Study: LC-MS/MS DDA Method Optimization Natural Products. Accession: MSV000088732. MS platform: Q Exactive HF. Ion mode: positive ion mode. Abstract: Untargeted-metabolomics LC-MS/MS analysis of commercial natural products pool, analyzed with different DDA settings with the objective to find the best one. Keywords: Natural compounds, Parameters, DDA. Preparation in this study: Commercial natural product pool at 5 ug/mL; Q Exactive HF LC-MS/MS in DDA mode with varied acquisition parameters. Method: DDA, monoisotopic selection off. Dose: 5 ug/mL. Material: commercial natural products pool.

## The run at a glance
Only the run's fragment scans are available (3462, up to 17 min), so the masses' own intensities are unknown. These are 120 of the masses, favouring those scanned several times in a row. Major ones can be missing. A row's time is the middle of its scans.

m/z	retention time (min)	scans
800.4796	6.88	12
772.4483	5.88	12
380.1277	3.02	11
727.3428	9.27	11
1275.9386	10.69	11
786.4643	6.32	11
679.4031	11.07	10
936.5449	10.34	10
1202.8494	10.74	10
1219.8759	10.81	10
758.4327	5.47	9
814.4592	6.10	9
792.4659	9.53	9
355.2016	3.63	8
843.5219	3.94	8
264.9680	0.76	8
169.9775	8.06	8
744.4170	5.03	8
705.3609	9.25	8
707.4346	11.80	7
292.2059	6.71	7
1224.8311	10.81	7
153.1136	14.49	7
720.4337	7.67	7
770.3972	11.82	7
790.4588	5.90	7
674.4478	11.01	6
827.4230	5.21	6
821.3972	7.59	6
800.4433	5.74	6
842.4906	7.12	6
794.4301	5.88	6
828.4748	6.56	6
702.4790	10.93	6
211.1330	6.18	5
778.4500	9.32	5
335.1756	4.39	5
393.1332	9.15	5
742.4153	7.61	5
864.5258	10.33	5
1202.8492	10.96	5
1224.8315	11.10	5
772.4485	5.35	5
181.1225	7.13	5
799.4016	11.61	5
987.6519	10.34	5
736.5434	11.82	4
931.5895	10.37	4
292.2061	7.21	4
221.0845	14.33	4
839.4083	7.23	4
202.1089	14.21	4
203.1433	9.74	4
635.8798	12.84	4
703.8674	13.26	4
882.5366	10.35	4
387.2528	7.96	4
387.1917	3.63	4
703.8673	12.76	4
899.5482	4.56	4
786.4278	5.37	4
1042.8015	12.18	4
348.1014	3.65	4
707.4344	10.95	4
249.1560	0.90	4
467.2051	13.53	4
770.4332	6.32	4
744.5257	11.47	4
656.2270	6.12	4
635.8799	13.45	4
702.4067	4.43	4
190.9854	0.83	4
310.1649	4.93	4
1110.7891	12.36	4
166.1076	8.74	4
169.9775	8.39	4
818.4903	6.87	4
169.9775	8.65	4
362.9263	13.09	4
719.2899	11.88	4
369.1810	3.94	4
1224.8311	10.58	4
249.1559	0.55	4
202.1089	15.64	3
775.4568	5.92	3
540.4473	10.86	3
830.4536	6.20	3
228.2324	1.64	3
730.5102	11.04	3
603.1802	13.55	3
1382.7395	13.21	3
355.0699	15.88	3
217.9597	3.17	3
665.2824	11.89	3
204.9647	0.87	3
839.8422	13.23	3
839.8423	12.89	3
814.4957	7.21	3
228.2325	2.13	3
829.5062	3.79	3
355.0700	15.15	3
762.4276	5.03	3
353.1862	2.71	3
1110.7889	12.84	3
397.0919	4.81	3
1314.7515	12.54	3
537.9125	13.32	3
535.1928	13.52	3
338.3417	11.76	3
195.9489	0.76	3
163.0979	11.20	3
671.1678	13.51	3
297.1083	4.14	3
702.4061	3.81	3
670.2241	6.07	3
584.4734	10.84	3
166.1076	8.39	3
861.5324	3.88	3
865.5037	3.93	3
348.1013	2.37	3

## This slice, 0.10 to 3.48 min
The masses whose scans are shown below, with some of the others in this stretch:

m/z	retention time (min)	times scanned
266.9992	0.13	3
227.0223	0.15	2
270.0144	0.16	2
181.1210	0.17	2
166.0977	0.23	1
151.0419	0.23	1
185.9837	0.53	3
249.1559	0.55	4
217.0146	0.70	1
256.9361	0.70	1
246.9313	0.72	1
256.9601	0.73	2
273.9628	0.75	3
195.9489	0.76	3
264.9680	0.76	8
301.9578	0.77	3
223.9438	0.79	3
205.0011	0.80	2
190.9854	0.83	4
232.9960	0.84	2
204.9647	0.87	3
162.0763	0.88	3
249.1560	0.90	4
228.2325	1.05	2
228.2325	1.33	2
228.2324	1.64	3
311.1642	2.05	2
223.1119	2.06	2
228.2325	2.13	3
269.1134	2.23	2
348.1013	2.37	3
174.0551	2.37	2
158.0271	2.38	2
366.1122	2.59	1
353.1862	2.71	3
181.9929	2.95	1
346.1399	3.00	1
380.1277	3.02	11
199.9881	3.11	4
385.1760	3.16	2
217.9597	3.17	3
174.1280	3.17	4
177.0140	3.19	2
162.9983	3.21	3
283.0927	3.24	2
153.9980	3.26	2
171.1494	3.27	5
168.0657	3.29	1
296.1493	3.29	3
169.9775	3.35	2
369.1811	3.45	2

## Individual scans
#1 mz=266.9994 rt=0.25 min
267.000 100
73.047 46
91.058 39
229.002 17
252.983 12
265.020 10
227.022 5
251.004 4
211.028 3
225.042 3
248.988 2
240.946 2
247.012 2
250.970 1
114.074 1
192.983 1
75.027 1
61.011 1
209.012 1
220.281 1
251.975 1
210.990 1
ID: Likely metal adduct ion. Confidence 0.59.

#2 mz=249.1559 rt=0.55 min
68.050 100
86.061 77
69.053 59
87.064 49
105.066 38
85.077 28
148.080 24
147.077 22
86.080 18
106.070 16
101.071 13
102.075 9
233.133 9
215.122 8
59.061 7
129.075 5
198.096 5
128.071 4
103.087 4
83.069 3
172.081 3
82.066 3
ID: Tentatively Negamycin, CN(CC(=O)O)NC(=O)CC(N)CC(O)CN (C9H20N4O4, [M+H]+). Confidence 0.67.
Ranked candidates for C9H20N4O4 [M+H]+:
  Negamycin, CN(CC(=O)O)NC(=O)CC(N)CC(O)CN, p=67%
  something else, p=33%
Peak assignments:
  59.061: C2H7N2+
  68.050: C4H6N+
  85.077: C4H9N2+
  86.061: C4H8NO+
  101.071: C4H9N2O+
  105.066: C3H9N2O2+
  147.077: C5H11N2O3+

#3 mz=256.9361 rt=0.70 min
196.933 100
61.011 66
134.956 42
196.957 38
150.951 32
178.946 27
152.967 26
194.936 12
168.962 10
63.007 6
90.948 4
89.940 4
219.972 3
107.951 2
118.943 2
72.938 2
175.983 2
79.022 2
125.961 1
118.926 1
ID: Likely inorganic or metal-containing ion. Confidence 0.80.

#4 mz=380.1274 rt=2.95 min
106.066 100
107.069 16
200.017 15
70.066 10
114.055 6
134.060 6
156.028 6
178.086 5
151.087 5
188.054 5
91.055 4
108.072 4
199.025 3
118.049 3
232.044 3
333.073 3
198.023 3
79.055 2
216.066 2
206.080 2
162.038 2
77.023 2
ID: Tentative composition C17H22N3O5S+. Confidence 0.53.
Peak assignments:
  70.066: C4H8N+
  106.066: C7H8N+
  114.055: C5H8NO2+
  134.060: C8H8NO+
  151.087: C8H11N2O+
  178.086: C10H12NO2+
  188.054: C11H10NS+
  200.017: C11H6NOS+

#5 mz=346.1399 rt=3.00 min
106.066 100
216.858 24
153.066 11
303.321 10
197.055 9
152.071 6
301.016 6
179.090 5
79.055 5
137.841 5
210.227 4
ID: Tentative composition C17H20N3O5+. Confidence 0.81.
Peak assignments:
  79.055: C6H7+
  106.066: C7H8N+
  152.071: C8H10NO2+
  153.066: C7H9N2O2+
  197.055: C8H9N2O4+

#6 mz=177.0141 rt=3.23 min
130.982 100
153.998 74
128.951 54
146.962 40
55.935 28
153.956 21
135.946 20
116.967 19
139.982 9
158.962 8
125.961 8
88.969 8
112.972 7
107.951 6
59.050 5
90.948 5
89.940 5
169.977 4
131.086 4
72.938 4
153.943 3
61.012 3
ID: Likely inorganic or metal-containing ion. Confidence 0.80.

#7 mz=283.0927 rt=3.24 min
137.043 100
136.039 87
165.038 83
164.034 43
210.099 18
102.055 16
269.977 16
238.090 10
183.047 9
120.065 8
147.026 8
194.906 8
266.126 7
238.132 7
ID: Composition C12H15N2O6+; not identified further. This scan alone may not settle the call.

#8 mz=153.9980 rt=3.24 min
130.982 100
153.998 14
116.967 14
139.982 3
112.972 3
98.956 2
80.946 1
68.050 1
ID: Likely inorganic or metal-containing ion. Confidence 0.80.

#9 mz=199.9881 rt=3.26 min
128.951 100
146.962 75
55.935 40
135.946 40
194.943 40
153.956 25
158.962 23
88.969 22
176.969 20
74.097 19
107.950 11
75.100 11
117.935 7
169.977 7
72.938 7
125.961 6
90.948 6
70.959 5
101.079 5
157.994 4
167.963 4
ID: Likely inorganic or metal-containing ion. Confidence 0.80.

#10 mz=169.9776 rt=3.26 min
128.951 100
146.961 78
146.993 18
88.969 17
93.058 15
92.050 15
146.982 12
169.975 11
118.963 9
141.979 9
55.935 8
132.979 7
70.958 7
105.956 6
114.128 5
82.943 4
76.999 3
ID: Likely inorganic or metal-containing ion. Confidence 0.80.

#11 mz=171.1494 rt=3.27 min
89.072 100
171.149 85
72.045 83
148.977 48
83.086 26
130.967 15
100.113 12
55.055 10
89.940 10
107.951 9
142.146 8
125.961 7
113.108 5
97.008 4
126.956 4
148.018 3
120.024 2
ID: Likely formula C9H18N2O ([M+H]+, ion C9H19N2O+). Confidence 0.88.
Ranked candidates for C9H18N2O [M+H]+:
  3-Cyclohexyl-1,1-dimethylurea, CN(C)C(=O)NC1CCCCC1, p=49%
  something else, p=51%
Peak assignments:
  55.055: C4H7+
  72.045: C3H6NO+ (loss of C6H13N)
  83.086: C6H11+ (loss of C3H8N2O)
  89.072: C3H9N2O+ (loss of C6H10)
  100.113: C6H14N+ (loss of C3H5NO)
  113.108: C6H13N2+ (loss of C3H6O)
  171.149: precursor

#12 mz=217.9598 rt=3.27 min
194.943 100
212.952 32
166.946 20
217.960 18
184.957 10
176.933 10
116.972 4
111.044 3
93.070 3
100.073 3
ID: Likely inorganic or metal-containing ion. Confidence 0.80.

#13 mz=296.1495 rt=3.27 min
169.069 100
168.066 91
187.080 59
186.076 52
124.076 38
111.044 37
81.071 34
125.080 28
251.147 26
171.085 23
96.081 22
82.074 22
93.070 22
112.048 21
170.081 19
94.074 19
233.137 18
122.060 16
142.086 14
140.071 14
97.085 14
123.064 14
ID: Tentative composition C15H22NO5+.

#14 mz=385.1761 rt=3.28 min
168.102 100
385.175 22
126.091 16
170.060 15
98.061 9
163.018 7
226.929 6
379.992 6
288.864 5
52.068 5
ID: Likely formula C21H24N2O5 ([M+H]+, ion C21H25N2O5+). Confidence 0.89.
Peak assignments:
  98.061: C5H8NO+
  126.091: C7H12NO+
  168.102: C9H14NO2+
  170.060: C11H8NO+
  385.175: precursor

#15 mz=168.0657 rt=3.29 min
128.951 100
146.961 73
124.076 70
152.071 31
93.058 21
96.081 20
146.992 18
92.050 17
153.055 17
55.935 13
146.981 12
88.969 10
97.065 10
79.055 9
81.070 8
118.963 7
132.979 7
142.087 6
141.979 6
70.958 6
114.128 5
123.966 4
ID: Tentative composition C8H10NO3+. Possibly formed in the source. Much of the strong signal is not assigned to this ion.

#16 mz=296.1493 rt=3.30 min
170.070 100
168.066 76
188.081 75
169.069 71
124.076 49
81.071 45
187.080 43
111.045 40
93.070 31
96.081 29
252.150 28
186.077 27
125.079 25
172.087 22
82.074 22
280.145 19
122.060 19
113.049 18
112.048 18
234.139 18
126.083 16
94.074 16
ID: Likely formula C15H21NO5 ([M+H]+, ion C15H22NO5+). Much of the strong signal is not assigned to this ion.

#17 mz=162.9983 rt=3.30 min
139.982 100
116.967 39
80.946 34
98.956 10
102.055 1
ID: Likely inorganic or metal-containing ion. Confidence 0.80.

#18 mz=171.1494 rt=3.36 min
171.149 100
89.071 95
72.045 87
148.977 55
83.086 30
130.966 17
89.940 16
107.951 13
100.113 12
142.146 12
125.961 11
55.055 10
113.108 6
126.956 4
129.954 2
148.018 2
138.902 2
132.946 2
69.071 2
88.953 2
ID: Tentatively 3-Cyclohexyl-1,1-dimethylurea, CN(C)C(=O)NC1CCCCC1 or a related isomer (C9H18N2O, [M+H]+). Confidence 0.55.
Ranked candidates for C9H18N2O [M+H]+:
  3-Cyclohexyl-1,1-dimethylurea, CN(C)C(=O)NC1CCCCC1, p=47%
  something else, p=53%
Peak assignments:
  55.055: C4H7+
  72.045: C3H6NO+ (loss of C6H13N)
  83.086: C6H11+ (loss of C3H8N2O)
  89.071: C3H9N2O+ (loss of C6H10)
  100.113: C6H14N+ (loss of C3H5NO)
  113.108: C6H13N2+ (loss of C3H6O)
  171.149: precursor

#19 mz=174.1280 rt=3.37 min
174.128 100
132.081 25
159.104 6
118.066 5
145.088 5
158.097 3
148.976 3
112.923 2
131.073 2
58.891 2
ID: [M+H]+ of C12H15N; probably 2,2,4-Trimethyl-1,2-dihydroquinoline, CC1=CC(C)(C)Nc2ccccc21 or a near isomer. Confidence 0.71. Class: Quinolines and derivatives.
Ranked candidates for C12H15N [M+H]+:
  2,2,4-Trimethyl-1,2-dihydroquinoline, CC1=CC(C)(C)Nc2ccccc21, p=42%
  something else, p=58%
Peak assignments:
  118.066: C8H8N+ (loss of C4H8)
  132.081: C9H10N+ (loss of C3H6)
  145.088: C10H11N+•
  158.097: C11H12N+ (loss of CH4)
  159.104: C11H13N+•
  174.128: precursor

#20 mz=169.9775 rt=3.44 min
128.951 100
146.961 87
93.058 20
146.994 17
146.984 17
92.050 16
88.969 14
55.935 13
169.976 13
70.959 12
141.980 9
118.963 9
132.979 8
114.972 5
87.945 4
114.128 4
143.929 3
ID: Likely inorganic or metal-containing ion. Confidence 0.80.

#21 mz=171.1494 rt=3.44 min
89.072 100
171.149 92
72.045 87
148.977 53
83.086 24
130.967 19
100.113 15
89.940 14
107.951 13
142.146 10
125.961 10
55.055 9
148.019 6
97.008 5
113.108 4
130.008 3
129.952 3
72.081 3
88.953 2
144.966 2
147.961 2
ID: Likely formula C9H18N2O ([M+H]+, ion C9H19N2O+). Confidence 0.88.
Ranked candidates for C9H18N2O [M+H]+:
  3-Cyclohexyl-1,1-dimethylurea, CN(C)C(=O)NC1CCCCC1, p=49%
  something else, p=51%
Peak assignments:
  55.055: C4H7+
  72.045: C3H6NO+ (loss of C6H13N)
  83.086: C6H11+ (loss of C3H8N2O)
  89.072: C3H9N2O+ (loss of C6H10)
  100.113: C6H14N+ (loss of C3H5NO)
  171.149: precursor

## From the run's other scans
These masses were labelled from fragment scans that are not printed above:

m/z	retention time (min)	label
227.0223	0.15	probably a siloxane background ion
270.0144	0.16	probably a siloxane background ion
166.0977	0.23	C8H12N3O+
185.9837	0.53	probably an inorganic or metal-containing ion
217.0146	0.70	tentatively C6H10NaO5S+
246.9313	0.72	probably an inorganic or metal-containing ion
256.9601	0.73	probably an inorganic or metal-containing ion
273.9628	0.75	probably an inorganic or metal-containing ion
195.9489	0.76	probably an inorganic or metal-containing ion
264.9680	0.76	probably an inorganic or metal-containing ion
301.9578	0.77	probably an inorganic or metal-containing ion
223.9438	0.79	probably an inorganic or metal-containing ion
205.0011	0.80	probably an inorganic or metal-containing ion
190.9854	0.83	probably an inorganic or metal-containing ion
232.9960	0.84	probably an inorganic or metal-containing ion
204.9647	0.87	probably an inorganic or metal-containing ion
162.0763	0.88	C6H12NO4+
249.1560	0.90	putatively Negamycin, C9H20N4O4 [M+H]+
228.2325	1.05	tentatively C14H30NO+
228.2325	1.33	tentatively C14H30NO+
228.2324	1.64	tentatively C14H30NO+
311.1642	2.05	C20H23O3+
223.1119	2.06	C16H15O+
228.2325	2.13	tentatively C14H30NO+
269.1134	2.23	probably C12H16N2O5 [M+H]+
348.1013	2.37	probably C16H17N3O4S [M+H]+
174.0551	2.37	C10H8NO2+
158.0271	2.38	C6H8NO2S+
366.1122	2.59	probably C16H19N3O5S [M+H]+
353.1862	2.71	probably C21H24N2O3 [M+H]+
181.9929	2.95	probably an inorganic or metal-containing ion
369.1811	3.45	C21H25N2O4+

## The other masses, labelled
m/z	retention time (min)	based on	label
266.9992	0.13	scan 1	probably a metal adduct ion
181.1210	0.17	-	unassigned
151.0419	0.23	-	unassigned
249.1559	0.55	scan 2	tentatively Negamycin, C9H20N4O4 [M+H]+
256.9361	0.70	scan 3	probably an inorganic or metal-containing ion
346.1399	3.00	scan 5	tentatively C17H20N3O5+
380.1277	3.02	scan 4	tentatively C17H22N3O5S+
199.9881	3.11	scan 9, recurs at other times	probably an inorganic or metal-containing ion (perhaps background, or a peak's tail)
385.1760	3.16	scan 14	probably C21H24N2O5 [M+H]+
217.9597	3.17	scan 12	probably an inorganic or metal-containing ion
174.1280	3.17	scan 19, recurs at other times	likely 2,2,4-Trimethyl-1,2-dihydroquinoline or an isomer, C12H15N [M+H]+, usually a lab contaminant (perhaps background, or a peak's tail)
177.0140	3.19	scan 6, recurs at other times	probably an inorganic or metal-containing ion (perhaps background, or a peak's tail)
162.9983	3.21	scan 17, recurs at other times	probably an inorganic or metal-containing ion (perhaps background, or a peak's tail)
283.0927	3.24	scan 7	probably C12H15N2O6+
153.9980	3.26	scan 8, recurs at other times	probably an inorganic or metal-containing ion (perhaps background, or a peak's tail)
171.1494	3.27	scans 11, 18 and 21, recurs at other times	tentatively 3-Cyclohexyl-1,1-dimethylurea or an isomer, C9H18N2O [M+H]+ (perhaps background, or a peak's tail)
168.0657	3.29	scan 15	tentatively C8H10NO3+ (the spectrum may be mixed)
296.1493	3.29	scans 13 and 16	probably C15H21NO5 [M+H]+ (the spectrum may be mixed)
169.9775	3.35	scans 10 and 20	probably an inorganic or metal-containing ion